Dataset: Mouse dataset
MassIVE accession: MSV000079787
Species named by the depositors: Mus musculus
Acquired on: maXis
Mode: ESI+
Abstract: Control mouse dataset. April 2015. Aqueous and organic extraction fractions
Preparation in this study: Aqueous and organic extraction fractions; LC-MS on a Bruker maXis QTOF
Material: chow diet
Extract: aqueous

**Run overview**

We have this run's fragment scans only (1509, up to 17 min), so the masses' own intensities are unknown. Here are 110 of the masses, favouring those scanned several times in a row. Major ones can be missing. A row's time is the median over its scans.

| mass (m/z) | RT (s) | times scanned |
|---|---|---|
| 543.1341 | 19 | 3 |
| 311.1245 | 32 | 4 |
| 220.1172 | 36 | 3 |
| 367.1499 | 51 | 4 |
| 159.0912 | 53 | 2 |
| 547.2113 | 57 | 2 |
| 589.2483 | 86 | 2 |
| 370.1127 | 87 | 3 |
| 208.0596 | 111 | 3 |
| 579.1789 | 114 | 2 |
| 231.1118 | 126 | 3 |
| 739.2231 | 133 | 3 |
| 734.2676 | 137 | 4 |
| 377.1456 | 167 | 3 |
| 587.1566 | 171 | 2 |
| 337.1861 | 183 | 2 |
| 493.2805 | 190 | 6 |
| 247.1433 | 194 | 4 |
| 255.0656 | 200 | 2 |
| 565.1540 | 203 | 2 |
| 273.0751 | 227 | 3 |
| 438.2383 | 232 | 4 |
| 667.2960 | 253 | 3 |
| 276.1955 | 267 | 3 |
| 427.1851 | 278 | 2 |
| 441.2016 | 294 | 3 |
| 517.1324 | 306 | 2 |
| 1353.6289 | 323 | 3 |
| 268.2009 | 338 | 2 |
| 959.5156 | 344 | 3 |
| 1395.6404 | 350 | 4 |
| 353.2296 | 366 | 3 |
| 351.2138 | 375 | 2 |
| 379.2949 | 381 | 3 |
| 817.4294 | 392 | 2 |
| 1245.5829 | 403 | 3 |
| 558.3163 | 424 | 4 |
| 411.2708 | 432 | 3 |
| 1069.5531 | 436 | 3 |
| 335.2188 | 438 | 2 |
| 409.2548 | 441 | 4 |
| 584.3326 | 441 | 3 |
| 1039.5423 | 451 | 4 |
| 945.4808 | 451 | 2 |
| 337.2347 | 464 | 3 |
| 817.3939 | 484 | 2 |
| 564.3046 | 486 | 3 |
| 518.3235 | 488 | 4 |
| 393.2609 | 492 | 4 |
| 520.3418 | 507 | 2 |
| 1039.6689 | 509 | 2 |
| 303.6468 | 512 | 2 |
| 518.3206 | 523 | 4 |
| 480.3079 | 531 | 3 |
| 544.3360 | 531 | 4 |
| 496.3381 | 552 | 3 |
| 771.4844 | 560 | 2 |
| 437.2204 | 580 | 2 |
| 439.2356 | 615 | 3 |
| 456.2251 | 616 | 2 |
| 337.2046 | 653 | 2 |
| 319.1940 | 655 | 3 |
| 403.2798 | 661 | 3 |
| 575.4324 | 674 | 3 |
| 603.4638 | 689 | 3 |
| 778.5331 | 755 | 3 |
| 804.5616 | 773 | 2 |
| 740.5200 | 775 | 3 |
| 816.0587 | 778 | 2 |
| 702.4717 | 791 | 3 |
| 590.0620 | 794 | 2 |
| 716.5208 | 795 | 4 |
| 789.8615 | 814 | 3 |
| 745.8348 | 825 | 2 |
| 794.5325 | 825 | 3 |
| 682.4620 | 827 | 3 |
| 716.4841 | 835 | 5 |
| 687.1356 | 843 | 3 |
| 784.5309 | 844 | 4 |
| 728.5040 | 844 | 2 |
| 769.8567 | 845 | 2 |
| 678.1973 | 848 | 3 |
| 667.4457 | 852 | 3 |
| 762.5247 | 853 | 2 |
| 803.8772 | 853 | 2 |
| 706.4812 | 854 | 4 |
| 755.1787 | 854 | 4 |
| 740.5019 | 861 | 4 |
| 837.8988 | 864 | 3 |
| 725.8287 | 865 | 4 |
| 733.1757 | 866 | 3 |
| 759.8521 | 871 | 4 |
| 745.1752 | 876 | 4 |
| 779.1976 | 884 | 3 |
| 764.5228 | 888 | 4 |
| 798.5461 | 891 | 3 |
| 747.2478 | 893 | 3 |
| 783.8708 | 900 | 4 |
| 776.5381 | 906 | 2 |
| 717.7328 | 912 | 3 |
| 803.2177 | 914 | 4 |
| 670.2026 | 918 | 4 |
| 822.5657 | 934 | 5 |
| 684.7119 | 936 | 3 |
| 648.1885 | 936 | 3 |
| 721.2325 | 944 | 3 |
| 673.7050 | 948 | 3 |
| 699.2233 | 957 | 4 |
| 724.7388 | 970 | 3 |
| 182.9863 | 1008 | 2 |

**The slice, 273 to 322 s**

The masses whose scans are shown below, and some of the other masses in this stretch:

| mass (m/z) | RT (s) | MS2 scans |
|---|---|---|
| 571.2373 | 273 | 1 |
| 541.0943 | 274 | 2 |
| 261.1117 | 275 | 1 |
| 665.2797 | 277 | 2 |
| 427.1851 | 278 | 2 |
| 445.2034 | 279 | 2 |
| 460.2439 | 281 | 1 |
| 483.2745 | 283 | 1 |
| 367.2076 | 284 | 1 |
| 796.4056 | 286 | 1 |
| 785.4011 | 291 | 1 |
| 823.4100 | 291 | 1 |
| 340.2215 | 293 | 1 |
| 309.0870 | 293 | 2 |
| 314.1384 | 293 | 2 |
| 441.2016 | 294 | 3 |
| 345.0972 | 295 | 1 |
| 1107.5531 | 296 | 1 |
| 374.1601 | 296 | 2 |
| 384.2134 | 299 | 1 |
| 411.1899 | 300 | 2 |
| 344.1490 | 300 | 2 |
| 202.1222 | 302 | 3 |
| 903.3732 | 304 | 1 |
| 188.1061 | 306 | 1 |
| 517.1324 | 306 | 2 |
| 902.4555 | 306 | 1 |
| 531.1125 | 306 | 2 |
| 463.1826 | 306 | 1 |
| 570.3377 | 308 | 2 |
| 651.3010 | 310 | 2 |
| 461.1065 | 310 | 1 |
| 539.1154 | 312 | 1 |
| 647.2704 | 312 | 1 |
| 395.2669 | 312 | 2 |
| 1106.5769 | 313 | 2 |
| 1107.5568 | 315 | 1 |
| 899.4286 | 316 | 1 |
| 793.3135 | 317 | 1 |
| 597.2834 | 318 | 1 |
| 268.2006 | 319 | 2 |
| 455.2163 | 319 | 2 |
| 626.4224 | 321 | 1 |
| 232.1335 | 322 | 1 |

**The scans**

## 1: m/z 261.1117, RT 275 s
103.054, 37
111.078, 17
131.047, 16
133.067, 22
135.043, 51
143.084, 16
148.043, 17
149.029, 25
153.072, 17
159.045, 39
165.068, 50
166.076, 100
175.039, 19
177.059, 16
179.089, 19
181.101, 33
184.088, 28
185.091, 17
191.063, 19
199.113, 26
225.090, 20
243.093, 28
Neutral losses: 2 H2O to 225.090. Small ions: 103.054 C8H7+.

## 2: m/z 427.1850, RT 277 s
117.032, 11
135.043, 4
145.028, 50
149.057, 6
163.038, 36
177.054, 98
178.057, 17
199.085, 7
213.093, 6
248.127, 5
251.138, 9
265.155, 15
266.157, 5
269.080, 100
Likely formula C23H26N2O6 ([M+H]+, ion C23H27N2O6+). (p = 0.93).
Assigned peaks: m/z 269.080 C16H13O4+ | m/z 265.155 C14H21N2O3+ | m/z 251.138 C13H19N2O3+ | m/z 248.127 C14H18NO3+ | m/z 199.085 C12H11N2O+ | m/z 177.054 C10H9O3+ | m/z 163.038 C9H7O3+ | m/z 145.028 C9H5O2+ | m/z 135.043 C8H7O2+ | m/z 117.032 C8H5O+
Ranked candidates for C23H26N2O6 [M+H]+: COc1cc(C=CC(=O)NCCCCNC(=O)C=Cc2ccc(O)c(O)c2)ccc1O (in silico), p=0.20 | other, p=0.80

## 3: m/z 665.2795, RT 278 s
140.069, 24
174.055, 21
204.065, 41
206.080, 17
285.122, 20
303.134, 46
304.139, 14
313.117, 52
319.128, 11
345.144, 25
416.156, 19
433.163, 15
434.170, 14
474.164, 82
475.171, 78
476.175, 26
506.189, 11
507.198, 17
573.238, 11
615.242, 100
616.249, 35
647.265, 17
Likely formula C34H40N4O10 ([M+H]+, ion C34H41N4O10+). (p = 0.92). Likely class: Tetrapyrroles and derivatives.
Assigned peaks: m/z 647.265 C34H39N4O9+ (H2O lost) | m/z 616.249 C33H36N4O8+• | m/z 615.242 C33H35N4O8+ | m/z 506.189 C27H28N3O7+ | m/z 474.164 C26H24N3O6+ | m/z 434.170 C24H24N3O5+ | m/z 433.163 C26H25O6+ | m/z 345.144 C18H21N2O5+ | m/z 319.128 C16H19N2O5+ | m/z 313.117 C17H17N2O4+ | m/z 303.134 C16H19N2O4+ | m/z 285.122 C16H17N2O3+ | m/z 206.080 C11H12NO3+ | m/z 204.065 C11H10NO3+ | m/z 174.055 C10H8NO2+ | m/z 140.069 C7H10NO2+

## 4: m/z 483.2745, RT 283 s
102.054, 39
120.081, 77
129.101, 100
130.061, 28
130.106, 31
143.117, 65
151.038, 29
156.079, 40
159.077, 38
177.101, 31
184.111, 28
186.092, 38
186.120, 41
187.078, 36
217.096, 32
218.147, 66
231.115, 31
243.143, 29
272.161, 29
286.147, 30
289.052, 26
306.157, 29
Small ions: 120.081 C8H10N+, 102.054 C4H8NO2+.

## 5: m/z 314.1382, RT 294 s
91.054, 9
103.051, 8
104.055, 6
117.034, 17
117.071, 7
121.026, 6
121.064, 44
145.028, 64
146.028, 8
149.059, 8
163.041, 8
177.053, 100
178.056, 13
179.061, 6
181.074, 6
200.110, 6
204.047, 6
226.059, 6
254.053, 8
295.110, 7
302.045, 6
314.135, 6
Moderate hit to feruloyltyramine, c1(C=CC(=O)NCCc2ccc(O)cc2)ccc(O)c(OC)c1; C18H19NO4 as [M+H]+. The formula is firmer than the structure.
Assigned peaks: m/z 314.135 precursor | m/z 177.053 C10H9O3+ | m/z 149.059 C9H9O2+ | m/z 145.028 C9H5O2+ | m/z 121.064 C8H9O+ | m/z 117.034 C8H5O+ | m/z 91.054 C7H7+

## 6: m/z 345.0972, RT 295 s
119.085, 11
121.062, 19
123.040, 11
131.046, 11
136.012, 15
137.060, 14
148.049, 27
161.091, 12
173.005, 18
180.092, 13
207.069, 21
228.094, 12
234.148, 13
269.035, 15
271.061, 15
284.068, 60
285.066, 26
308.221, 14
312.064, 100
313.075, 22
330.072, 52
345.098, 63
Likely formula C18H16O7 ([M+H]+, ion C18H17O7+).

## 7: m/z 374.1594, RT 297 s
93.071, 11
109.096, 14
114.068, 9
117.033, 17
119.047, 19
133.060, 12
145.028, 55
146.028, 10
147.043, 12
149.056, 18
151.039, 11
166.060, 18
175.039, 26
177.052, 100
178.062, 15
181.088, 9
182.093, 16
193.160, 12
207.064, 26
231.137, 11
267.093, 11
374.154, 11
Composition C20H24NO6+; not identified further.

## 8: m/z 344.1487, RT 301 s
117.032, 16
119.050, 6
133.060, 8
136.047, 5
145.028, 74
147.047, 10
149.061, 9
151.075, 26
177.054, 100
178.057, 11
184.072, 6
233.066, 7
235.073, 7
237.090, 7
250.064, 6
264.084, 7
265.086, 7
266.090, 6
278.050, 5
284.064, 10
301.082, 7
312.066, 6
Composition C19H22NO5+; not identified further. (p = 1.00).
Assigned peaks: m/z 265.086 C17H13O3+ | m/z 264.084 C13H14NO5+ (C6H8 lost) | m/z 237.090 C16H13O2+ | m/z 235.073 C16H11O2+ | m/z 177.054 C10H9O3+ | m/z 151.075 C9H11O2+ | m/z 145.028 C9H5O2+ | m/z 117.032 C8H5O+

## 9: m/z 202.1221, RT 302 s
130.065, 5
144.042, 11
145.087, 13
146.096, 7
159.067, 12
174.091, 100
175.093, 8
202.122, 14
Likely formula C13H15NO ([M+H]+, ion C13H16NO+). A better scan would help confirm this. (p = 0.76).
Assigned peaks: m/z 202.122 precursor | m/z 174.091 C11H12NO+ (C2H4 lost) | m/z 159.067 C10H9NO+• | m/z 146.096 C10H12N+ (C3H4O lost) | m/z 130.065 C9H8N+ (C4H8O lost)
Ranked candidates for C13H15NO [M+H]+: 6-ethoxy-2,4-dimethylquinoline, CCOc1ccc2nc(C)cc(C)c2c1, p=0.16 | other, p=0.84

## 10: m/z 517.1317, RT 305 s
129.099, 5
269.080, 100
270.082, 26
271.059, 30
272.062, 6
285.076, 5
[M+H]+ of C25H24O12; a weak lead is 6'-Malonyl Ononin, COc1ccc(-c2coc3cc(OC4OC(COC(=O)CC(=O)O)C(O)C(O)C4O)ccc3c2=O)cc1 or something close to it. (p = 0.53).
Assigned peaks: m/z 285.076 C16H13O5+ | m/z 271.059 C15H11O5+ | m/z 269.080 C16H13O4+

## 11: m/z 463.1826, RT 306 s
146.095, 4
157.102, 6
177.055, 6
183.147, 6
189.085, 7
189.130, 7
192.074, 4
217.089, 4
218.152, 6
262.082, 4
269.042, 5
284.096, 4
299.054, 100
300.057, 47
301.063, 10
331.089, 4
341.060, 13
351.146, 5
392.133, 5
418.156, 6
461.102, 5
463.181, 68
[M+Na]+ of C24H28N2O6; a weak lead is Diferuloyl putrescine, COc1cc(C=CC(=O)NCCCCNC(=O)C=Cc2ccc(O)c(OC)c2)ccc1O or something close to it. This ion alone may not settle the call. (p = 0.68).
Assigned peaks: m/z 463.181 precursor | m/z 331.089 C14H16N2NaO6+ | m/z 299.054 C16H11O6+ | m/z 262.082 C15H13NNaO2+ | m/z 218.152 C12H21NNaO+ | m/z 189.085 C5H14N2NaO4+ | m/z 183.147 C8H20N2NaO+ | m/z 177.055 C10H9O3+ | m/z 146.095 C10H12N+

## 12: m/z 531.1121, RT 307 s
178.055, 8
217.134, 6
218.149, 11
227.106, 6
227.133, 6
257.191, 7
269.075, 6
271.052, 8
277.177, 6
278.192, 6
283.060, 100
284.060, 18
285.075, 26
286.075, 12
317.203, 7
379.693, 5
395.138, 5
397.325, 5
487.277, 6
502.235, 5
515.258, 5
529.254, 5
Likely formula C25H22O13 ([M+H]+, ion C25H23O13+). (p = 0.77).
Assigned peaks: m/z 285.075 C16H13O5+ | m/z 283.060 C16H11O5+ | m/z 227.106 C15H15O2+
Ranked candidates for C25H22O13 [M+H]+: O=C(O)CC(=O)OCC1OC(Oc2ccc3c(=O)c(-c4ccc5c(c4)OCO5)coc3c2)C(O)C(O)C1O, p=0.32 | O=C(O)CC(=O)OCC1OC(Oc2ccc(-c3coc4cc5c(cc4c3=O)OCO5)cc2)C(O)C(O)C1O, p=0.05 | O=C(O)CC(=O)OCC1OC(Oc2ccc3c(c2)OC=C2c4cc5c(cc4OC23)OCO5)C(O)C(O)C1O, p=0.03 | other, p=0.60

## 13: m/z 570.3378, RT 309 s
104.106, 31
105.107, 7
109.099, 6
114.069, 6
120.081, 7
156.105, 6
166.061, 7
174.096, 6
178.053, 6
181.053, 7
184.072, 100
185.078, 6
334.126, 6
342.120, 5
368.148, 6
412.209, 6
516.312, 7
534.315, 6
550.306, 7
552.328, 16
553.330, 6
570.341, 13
Neutral losses: H2O to 552.328. Small ions: 120.081 C8H10N+, 104.106 C5H14NO+.

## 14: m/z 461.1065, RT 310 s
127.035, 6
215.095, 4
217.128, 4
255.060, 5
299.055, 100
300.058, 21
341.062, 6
Likely formula C22H20O11 ([M+H]+, ion C22H21O11+). (p = 0.79).
Assigned peaks: m/z 299.055 C16H11O6+

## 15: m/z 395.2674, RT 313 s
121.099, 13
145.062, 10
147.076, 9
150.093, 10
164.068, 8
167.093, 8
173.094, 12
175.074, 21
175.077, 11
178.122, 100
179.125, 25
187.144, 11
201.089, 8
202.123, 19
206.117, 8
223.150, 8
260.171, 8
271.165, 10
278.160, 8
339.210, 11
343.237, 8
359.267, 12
Best ion formula, uncertain: C25H35N2O2+. A better scan would help confirm this. (p = 0.77).
Assigned peaks: m/z 343.237 C21H31N2O2+ (C4H4 lost) | m/z 206.117 C12H16NO2+ | m/z 202.123 C13H16NO+ | m/z 201.089 C13H13O2+ | m/z 187.144 C9H19N2O2+ | m/z 178.122 C11H16NO+ | m/z 175.074 C11H11O2+

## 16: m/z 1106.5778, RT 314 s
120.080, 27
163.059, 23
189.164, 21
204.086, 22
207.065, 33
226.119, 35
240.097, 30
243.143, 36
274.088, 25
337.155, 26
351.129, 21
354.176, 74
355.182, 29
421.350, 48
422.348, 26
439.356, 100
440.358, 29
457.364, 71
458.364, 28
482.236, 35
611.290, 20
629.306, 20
Best ion formula, uncertain: C53H88NO23+. (p = 0.58).
Assigned peaks: m/z 629.306 C30H47NO13+• | m/z 611.290 C27H47O15+ | m/z 482.236 C24H36NO9+ | m/z 458.364 C29H48NO3+ | m/z 457.364 C30H49O3+ | m/z 439.356 C30H47O2+ | m/z 422.348 C22H48NO6+ | m/z 421.350 C23H49O6+ | m/z 354.176 C14H28NO9+ | m/z 351.129 C14H23O10+ | m/z 240.097 C12H16O5+• | m/z 226.119 C12H18O4+• | m/z 207.065 C11H11O4+ | m/z 204.086 C8H14NO5+ | m/z 189.164 C14H21+ | m/z 163.059 C6H11O5+

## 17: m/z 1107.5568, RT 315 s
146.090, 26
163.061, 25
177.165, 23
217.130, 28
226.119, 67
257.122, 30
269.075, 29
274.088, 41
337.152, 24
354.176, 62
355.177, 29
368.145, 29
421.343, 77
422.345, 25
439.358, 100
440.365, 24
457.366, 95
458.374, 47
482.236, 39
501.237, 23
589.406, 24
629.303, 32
[M+H]+ of C53H86O24; a weak lead is Soyasaponin A2, CC1(C)CC2C3=CCC4C5(C)CCC(OC6OC(C(=O)O)C(O)C(O)C6OC6OC(CO)C(O)C(O)C6O)C(C)(CO)C5CCC4(C)C3(C)CCC2(C)C(OC2OCC(O)C(OC3OC(CO)C(O)C(O)C3O)C2O)C1O or something close to it. (p = 0.54).
Assigned peaks: m/z 629.303 C27H49O16+ | m/z 501.237 C35H33O3+ | m/z 458.374 C30H50O3+• | m/z 457.366 C30H49O3+ | m/z 440.365 C30H48O2+• | m/z 439.358 C30H47O2+ | m/z 421.343 C30H45O+ | m/z 368.145 C18H24O8+• | m/z 257.122 C9H21O8+ | m/z 226.119 C12H18O4+•

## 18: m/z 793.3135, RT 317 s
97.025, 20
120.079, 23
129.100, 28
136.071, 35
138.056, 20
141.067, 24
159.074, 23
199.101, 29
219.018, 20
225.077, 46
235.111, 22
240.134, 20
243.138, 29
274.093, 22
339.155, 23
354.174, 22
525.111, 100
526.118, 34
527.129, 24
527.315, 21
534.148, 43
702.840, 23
No confident match or formula.

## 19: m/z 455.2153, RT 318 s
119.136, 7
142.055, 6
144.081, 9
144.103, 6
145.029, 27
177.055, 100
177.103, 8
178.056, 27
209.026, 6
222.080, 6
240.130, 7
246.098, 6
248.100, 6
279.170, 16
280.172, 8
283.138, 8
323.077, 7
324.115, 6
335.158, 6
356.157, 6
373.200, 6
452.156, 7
Likely formula C25H30N2O6 ([M+H]+, ion C25H31N2O6+). A better scan would help confirm this. (p = 0.73).
Assigned peaks: m/z 373.200 C22H29O5+ (C3H2N2O lost) | m/z 335.158 C17H23N2O5+ | m/z 279.170 C15H23N2O3+ | m/z 246.098 C10H16NO6+ | m/z 177.103 C10H13N2O+ | m/z 177.055 C10H9O3+ | m/z 145.029 C9H5O2+ | m/z 144.081 C10H10N+
Ranked candidates for C25H30N2O6 [M+H]+: COc1cc(C=CC(=O)NCCCCCNC(=O)C=Cc2ccc(O)c(OC)c2)ccc1O (in silico), p=0.15 | other, p=0.85

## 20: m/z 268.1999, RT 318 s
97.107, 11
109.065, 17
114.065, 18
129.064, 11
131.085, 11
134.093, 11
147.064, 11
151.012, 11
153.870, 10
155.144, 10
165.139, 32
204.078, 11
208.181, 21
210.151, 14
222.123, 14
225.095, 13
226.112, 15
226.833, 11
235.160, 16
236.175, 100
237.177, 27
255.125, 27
Small ions: 165.139 C10H17N2+, 114.065 C4H8N3O+.

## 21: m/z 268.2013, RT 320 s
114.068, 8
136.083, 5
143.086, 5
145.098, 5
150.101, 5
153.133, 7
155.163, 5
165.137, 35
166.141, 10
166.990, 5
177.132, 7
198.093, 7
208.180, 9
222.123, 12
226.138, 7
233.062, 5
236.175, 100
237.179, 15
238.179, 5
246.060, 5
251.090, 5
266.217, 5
Neutral losses: CH4O to 236.175. Formula candidates: C14H26N3O2+ 0.13.

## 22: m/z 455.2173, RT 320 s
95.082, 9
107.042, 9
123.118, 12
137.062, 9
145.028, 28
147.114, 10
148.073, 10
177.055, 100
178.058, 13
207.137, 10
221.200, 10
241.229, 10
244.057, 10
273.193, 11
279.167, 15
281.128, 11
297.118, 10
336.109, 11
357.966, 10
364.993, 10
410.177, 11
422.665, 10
Best ion formula, uncertain: C25H31N2O6+. (p = 0.67).
Assigned peaks: m/z 336.109 C19H16N2O4+• | m/z 281.128 C17H17N2O2+ | m/z 221.200 C14H25N2+ | m/z 207.137 C13H19O2+ | m/z 177.055 C10H9O3+ | m/z 145.028 C9H5O2+
Ranked candidates for C25H30N2O6 [M+H]+: COc1cc(C=CC(=O)CC(=O)C=Cc2ccc(OCCN)c(OC)c2)ccc1OCCN, p=0.15 | other, p=0.85

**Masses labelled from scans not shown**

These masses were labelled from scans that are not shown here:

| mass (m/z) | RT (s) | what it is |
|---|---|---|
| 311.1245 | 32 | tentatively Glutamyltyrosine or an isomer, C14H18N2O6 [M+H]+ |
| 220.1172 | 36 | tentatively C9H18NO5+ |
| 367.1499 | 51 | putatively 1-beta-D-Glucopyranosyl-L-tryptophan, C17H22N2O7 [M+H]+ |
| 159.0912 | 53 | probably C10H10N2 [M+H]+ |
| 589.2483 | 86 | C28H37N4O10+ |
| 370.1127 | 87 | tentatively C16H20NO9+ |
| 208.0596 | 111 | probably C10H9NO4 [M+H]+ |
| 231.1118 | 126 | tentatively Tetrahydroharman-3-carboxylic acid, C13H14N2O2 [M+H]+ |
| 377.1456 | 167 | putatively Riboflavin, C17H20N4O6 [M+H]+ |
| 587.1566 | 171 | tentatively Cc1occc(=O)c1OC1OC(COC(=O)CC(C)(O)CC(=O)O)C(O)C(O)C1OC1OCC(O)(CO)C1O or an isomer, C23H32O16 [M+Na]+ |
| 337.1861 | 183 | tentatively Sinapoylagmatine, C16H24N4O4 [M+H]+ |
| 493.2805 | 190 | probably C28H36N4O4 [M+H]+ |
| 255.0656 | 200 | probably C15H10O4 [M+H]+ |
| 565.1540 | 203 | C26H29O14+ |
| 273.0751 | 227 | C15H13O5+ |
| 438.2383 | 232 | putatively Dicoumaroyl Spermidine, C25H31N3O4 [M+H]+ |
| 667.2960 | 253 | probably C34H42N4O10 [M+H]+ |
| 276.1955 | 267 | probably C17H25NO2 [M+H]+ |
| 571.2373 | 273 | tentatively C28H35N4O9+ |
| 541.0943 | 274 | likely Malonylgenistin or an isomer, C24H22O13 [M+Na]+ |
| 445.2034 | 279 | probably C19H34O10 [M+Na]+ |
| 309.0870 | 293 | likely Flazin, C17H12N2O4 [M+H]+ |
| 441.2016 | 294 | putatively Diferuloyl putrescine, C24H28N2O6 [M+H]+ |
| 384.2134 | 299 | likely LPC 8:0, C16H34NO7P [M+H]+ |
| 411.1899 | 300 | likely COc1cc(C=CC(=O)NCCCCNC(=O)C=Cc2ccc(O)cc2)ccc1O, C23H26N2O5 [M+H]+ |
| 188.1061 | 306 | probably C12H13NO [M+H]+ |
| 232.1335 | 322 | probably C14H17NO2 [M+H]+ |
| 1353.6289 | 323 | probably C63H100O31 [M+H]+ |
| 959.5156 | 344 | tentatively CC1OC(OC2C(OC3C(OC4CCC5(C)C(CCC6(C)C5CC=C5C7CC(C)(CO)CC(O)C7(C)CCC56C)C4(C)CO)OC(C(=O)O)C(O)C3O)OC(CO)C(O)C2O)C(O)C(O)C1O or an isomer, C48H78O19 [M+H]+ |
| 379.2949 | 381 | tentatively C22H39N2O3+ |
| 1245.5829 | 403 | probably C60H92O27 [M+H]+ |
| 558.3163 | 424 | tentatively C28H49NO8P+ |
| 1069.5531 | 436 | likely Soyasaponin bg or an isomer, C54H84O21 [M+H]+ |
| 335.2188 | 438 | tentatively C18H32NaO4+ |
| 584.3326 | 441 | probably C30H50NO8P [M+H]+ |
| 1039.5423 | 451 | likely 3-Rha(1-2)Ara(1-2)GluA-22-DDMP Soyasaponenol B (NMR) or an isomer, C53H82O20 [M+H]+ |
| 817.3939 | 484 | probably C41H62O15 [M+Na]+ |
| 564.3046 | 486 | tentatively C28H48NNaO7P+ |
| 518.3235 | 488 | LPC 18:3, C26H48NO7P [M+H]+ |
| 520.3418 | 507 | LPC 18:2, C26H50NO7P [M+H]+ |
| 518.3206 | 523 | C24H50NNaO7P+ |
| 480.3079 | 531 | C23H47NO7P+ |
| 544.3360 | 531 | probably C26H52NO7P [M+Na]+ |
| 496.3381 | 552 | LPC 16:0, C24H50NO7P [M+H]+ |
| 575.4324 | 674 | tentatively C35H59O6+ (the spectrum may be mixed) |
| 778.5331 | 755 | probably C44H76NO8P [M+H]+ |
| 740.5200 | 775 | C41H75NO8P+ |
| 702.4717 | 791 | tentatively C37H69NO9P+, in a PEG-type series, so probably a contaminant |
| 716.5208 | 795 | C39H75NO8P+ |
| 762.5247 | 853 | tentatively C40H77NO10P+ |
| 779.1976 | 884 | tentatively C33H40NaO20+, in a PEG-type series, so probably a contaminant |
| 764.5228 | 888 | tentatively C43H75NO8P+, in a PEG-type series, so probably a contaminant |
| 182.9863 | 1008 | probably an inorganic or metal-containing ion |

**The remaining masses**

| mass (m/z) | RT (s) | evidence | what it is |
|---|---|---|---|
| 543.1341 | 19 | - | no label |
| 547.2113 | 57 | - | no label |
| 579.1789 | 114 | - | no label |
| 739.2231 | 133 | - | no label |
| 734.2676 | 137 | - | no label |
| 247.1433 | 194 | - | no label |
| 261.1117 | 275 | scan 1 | no label |
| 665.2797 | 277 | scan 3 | probably C34H40N4O10 [M+H]+ |
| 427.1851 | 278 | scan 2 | probably C23H26N2O6 [M+H]+ |
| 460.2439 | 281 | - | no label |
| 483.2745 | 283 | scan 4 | no label |
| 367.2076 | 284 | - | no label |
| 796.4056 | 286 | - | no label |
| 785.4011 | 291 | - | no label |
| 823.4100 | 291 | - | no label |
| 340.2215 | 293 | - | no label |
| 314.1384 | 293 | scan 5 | tentatively feruloyltyramine or an isomer, C18H19NO4 [M+H]+ |
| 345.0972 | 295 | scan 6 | probably C18H16O7 [M+H]+ |
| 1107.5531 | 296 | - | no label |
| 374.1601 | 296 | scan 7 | probably C20H24NO6+ |
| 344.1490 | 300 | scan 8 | C19H22NO5+ |
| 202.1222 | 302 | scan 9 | probably C13H15NO [M+H]+ |
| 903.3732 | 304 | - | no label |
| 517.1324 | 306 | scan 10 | tentatively 6'-Malonyl Ononin or an isomer, C25H24O12 [M+H]+ |
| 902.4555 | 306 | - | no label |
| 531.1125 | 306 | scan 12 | probably C25H22O13 [M+H]+ |
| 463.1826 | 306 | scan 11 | tentatively Diferuloyl putrescine or an isomer, C24H28N2O6 [M+Na]+ |
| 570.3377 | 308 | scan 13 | no label |
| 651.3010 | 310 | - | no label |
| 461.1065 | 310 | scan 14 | probably C22H20O11 [M+H]+ |
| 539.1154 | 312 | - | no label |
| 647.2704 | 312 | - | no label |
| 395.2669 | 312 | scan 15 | tentatively C25H35N2O2+ |
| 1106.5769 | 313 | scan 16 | tentatively C53H88NO23+ |
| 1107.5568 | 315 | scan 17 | tentatively Soyasaponin A2 or an isomer, C53H86O24 [M+H]+ |
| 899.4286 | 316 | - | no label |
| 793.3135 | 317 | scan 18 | no label |
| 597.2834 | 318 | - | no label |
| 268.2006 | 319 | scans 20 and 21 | no label |
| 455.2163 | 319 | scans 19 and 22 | probably C25H30N2O6 [M+H]+ |
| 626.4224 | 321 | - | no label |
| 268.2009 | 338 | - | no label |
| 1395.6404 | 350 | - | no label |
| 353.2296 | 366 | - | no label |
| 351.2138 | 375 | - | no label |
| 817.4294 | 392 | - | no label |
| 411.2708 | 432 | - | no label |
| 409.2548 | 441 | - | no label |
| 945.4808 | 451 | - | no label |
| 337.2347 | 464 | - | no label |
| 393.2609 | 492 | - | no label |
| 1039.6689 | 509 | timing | probably [2M+H]+ of the molecule that gives 520.3418 (LPC 18:2) |
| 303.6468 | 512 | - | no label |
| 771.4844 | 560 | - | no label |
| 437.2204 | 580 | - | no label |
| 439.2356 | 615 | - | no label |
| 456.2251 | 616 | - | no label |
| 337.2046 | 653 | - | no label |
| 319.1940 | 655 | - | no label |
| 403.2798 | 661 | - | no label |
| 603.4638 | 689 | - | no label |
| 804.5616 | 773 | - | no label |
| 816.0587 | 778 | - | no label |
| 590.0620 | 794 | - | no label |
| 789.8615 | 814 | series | likely a PEG-type polymer or detergent, in a series with steps of C2H4O |
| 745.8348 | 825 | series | likely a PEG-type polymer or detergent, in a series with steps of C2H4O |
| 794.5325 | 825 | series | likely a PEG-type polymer or detergent, in a series with steps of C2H4O |
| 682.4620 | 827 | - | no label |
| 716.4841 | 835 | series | likely a PEG-type polymer or detergent, in a series with steps of C2H4O |
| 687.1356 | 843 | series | likely a PEG-type polymer or detergent, in a series with steps of C2H4O |
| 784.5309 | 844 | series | likely a PEG-type polymer or detergent, in a series with steps of C2H4O |
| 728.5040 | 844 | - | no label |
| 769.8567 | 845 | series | likely a PEG-type polymer or detergent, in a series with steps of C2H4O |
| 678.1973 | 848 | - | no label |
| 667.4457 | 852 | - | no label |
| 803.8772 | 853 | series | likely a PEG-type polymer or detergent, in a series with steps of C2H4O |
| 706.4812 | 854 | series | likely a PEG-type polymer or detergent, in a series with steps of C2H4O |
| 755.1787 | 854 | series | likely a PEG-type polymer or detergent, in a series with steps of C2H4O |
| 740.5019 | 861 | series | likely a PEG-type polymer or detergent, in a series with steps of C2H4O |
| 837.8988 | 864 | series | likely a PEG-type polymer or detergent, in a series with steps of C2H4O |
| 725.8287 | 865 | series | likely a PEG-type polymer or detergent, in a series with steps of C2H4O |
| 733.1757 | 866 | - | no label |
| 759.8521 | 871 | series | likely a PEG-type polymer or detergent, in a series with steps of C2H4O |
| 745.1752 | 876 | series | likely a PEG-type polymer or detergent, in a series with steps of C2H4O |
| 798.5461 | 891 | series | likely a PEG-type polymer or detergent, in a series with steps of C2H4O |
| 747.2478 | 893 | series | likely a PEG-type polymer or detergent, in a series with steps of C2H4O |
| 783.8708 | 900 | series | likely a PEG-type polymer or detergent, in a series with steps of C2H4O |
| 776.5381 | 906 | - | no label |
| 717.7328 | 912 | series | likely a PEG-type polymer or detergent, in a series with steps of C2H4O |
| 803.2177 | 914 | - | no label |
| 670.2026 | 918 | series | likely a PEG-type polymer or detergent, in a series with steps of C2H4O |
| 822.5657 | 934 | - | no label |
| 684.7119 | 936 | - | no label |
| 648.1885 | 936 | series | likely a PEG-type polymer or detergent, in a series with steps of C2H4O |
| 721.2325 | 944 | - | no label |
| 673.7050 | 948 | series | likely a PEG-type polymer or detergent, in a series with steps of C2H4O |
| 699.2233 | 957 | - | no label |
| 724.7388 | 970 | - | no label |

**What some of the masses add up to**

- At 507 s, 2 masses probably come from one molecule, LPC 18:2 (C26H50NO7P): 520.3418 [M+H]+ and 1039.6689 [2M+H]+.